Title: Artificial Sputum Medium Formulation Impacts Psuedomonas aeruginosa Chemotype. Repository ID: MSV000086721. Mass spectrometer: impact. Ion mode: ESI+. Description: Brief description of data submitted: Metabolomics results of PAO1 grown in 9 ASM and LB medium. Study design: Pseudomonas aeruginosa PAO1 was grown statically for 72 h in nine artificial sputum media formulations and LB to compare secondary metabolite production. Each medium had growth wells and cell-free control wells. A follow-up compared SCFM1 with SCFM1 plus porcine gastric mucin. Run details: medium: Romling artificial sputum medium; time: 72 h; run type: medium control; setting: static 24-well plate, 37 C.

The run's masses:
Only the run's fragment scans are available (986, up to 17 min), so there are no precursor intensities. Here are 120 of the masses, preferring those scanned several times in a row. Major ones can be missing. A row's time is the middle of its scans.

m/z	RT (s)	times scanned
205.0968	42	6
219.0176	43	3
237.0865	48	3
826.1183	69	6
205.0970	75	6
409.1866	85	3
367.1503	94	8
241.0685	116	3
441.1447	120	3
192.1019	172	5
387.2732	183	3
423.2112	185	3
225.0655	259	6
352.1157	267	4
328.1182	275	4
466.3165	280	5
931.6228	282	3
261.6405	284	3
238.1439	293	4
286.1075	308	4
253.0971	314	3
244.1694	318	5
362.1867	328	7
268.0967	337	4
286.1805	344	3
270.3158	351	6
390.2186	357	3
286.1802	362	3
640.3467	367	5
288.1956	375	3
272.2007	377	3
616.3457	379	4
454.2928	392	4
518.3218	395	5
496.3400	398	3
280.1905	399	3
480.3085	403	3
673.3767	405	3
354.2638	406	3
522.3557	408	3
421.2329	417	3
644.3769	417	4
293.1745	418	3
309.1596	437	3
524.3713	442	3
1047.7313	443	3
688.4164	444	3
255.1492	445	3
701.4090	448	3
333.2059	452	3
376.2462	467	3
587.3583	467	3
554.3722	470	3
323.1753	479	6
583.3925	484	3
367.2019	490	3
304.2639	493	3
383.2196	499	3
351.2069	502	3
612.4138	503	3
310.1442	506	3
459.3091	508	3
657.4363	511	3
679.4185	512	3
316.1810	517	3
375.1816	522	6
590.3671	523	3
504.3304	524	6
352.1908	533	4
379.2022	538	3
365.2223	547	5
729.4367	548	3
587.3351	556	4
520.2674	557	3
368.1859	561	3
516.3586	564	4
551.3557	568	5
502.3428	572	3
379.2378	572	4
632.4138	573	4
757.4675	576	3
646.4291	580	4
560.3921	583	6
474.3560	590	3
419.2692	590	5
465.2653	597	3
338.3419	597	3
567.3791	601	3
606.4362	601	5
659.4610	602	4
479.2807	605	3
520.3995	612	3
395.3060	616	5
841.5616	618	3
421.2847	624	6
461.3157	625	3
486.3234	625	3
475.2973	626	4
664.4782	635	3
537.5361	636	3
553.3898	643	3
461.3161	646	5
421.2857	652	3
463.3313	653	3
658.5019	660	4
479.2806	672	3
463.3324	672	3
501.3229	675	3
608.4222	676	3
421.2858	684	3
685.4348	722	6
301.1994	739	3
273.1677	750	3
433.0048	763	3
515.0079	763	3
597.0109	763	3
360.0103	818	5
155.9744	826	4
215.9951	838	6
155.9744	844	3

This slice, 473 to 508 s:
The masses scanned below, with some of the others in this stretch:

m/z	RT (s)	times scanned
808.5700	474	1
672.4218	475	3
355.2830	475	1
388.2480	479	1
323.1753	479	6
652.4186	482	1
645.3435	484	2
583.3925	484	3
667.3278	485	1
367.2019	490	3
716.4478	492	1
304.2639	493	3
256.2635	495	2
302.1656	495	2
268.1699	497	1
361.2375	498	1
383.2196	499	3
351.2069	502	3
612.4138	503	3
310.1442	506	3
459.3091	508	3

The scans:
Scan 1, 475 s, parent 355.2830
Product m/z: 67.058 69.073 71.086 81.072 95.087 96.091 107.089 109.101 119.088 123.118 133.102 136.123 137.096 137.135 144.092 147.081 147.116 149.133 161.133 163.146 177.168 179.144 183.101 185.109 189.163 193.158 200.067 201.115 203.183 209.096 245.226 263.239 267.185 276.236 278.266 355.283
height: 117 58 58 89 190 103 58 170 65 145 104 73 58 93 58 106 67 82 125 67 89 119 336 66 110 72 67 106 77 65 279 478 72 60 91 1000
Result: Low-mass fragments fit 149.133 C11H17+, 123.118 C9H15+, 109.101 C8H13+, 71.086 C5H11+.

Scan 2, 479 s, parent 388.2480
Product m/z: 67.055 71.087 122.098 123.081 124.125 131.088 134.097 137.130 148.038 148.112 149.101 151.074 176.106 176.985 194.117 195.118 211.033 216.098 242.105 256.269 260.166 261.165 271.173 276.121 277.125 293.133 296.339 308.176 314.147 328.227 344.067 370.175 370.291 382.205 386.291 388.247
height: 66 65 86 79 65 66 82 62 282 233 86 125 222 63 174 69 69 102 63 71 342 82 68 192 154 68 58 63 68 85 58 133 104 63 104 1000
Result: Low-mass fragments fit 148.112 C10H14N+, 134.097 C9H12N+, 123.081 C8H11O+, 67.055 C5H7+.

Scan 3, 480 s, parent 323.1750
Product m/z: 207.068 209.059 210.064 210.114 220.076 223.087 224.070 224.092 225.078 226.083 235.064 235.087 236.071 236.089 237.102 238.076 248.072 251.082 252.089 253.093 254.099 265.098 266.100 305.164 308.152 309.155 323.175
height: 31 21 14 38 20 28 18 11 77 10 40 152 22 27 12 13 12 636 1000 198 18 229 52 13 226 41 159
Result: Composition C20H23N2O2+; not identified further. (p = 1.00). Class: Anthracenes.
Assigned peaks: 323.175 precursor; 308.152 C19H20N2O2+•; 265.098 C16H13N2O2+; 251.082 C15H11N2O2+; 235.087 C15H11N2O+

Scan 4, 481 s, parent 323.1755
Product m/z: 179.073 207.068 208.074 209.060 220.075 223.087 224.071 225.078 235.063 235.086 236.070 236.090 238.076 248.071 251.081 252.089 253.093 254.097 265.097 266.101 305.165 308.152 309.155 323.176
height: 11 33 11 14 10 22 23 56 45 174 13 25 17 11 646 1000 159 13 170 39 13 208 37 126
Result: Composition C20H23N2O2+; not identified further. (p = 1.00). Class: Anthracenes.
Assigned peaks: 323.176 precursor; 308.152 C19H20N2O2+•; 265.097 C16H13N2O2+; 252.089 C15H12N2O2+•; 251.081 C15H11N2O2+; 235.086 C15H11N2O+

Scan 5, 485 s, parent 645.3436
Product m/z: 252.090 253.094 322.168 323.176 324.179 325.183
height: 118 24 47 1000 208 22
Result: Composition C40H45N4O4+; not identified further. (p = 1.00). Class: Anthracenes.
Assigned peaks: 323.176 C20H23N2O2+; 252.090 C15H12N2O2+•

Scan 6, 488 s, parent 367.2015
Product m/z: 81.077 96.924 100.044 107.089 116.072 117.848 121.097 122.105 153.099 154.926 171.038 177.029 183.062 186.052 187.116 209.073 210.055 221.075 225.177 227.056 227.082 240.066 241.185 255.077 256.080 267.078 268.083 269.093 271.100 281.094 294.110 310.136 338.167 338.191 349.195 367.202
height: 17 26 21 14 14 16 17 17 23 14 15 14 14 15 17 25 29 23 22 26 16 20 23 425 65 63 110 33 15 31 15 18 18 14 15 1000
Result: Likely formula C22H26N2O3 ([M+H]+, ion C22H27N2O3+). (p = 0.71).
Assigned peaks: 367.202 precursor; 281.094 C16H13N2O3+; 269.093 C15H13N2O3+; 267.078 C15H11N2O3+; 255.077 C14H11N2O3+; 240.066 C14H10NO3+; 210.055 C13H8NO2+

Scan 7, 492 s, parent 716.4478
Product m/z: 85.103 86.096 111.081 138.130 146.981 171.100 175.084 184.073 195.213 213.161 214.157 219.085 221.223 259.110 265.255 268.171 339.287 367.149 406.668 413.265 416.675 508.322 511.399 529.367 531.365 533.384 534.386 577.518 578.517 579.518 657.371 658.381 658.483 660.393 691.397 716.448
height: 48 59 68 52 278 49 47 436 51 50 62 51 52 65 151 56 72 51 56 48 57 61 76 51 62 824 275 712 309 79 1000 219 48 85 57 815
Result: Ion formula probably C35H68NNaO10P+.

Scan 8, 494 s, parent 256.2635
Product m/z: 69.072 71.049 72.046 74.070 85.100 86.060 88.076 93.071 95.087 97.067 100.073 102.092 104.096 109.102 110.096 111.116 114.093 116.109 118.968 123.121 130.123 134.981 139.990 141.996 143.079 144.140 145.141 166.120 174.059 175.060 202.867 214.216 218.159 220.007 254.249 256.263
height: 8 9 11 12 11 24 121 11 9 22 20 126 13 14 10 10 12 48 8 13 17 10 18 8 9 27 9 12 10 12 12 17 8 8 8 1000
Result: Likely formula C16H33NO ([M+H]+, ion C16H34NO+). (p = 0.94). Class: Fatty Acyls.
Assigned peaks: 256.263 precursor; 130.123 C7H16NO+; 110.096 C7H12N+; 109.102 C8H13+; 102.092 C5H12NO+; 88.076 C4H10NO+; 86.060 C4H8NO+; 71.049 C4H7O+

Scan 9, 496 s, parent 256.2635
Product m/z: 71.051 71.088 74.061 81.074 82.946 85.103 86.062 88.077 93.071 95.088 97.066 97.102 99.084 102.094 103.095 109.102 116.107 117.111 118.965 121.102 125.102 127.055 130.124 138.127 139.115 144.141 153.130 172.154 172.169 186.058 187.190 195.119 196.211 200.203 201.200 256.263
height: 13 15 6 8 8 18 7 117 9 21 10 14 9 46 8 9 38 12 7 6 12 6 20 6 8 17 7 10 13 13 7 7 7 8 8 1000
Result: Composition C16H34NO+; not identified further.

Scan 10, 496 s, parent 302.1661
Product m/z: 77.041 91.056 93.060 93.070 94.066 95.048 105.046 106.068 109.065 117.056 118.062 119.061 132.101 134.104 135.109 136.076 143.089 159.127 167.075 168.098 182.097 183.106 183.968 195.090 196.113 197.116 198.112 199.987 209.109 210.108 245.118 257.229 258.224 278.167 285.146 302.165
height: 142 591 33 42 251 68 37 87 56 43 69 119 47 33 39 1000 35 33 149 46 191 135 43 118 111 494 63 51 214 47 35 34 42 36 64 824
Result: Low-mass fragments fit 119.061 C7H7N2+.

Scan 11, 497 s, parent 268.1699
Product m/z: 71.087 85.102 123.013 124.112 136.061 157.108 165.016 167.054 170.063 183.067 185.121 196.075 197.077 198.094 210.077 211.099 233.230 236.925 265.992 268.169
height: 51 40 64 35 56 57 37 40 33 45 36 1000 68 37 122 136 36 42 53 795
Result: Ion formula probably C18H22NO+. Another ion of the same compound would help confirm this.

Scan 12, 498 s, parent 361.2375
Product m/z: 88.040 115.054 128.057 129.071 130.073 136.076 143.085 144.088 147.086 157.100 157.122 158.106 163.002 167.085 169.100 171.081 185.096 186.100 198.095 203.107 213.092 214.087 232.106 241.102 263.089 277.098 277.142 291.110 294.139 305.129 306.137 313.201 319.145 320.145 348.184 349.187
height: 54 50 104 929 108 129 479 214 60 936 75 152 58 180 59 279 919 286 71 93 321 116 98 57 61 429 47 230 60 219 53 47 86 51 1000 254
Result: Composition C22H33O4+; not identified further.

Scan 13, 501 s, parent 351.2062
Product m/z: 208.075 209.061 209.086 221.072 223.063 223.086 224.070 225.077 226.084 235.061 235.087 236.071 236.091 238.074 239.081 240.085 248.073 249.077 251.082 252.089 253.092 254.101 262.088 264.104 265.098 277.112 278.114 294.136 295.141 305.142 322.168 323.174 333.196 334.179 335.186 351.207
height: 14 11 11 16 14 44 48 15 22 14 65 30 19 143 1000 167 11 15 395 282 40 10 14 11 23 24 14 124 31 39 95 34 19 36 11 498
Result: Composition C22H27N2O2+; not identified further.

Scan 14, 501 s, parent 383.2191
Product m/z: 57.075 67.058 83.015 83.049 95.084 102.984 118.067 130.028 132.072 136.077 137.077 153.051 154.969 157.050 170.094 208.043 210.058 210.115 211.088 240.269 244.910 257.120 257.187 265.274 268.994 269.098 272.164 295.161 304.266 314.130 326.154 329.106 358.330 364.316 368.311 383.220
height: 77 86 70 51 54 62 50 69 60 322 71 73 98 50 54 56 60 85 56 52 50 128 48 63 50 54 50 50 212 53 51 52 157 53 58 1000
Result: Composition C22H32NaO4+; not identified further. Another ion of the same compound would help confirm this.

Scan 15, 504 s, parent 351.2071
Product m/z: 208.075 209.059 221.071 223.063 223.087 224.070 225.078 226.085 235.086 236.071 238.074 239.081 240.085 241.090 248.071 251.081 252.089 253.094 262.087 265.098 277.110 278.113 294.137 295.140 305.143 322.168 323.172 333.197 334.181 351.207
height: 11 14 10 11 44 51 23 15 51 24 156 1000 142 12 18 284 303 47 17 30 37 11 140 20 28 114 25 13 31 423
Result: Composition C22H27N2O2+; not identified further. (p = 1.00). Class: Anthracenes.
Assigned peaks: 351.207 precursor; 322.168 C20H22N2O2+•; 294.137 C18H18N2O2+•; 252.089 C15H12N2O2+•; 251.081 C15H11N2O2+; 239.081 C14H11N2O2+; 238.074 C14H10N2O2+•; 235.086 C15H11N2O+; 224.070 C14H10NO2+; 223.087 C14H11N2O+

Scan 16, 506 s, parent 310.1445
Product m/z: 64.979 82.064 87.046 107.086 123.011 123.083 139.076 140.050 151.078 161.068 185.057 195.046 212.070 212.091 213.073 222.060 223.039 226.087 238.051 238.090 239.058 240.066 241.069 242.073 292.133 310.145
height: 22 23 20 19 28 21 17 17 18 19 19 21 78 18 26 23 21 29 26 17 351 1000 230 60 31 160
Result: Ranked ion formulas (unconfirmed): C19H20NO3+, score 0.89. The first would be C19H19NO3 as [M+H]+.

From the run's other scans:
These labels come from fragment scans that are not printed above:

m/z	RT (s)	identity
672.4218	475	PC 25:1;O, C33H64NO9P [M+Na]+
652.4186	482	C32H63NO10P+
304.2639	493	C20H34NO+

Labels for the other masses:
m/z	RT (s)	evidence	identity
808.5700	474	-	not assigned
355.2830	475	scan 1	not assigned
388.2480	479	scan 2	not assigned
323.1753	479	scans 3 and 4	C20H23N2O2+
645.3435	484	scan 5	C40H45N4O4+
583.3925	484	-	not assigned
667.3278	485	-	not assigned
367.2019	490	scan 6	probably C22H26N2O3 [M+H]+
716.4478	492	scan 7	tentatively C35H68NNaO10P+
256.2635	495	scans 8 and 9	probably C16H33NO [M+H]+
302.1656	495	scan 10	not assigned
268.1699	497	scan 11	tentatively C18H22NO+
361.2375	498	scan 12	probably C22H33O4+
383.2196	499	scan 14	probably C22H32NaO4+
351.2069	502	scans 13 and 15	probably C22H27N2O2+
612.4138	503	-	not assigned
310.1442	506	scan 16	not assigned
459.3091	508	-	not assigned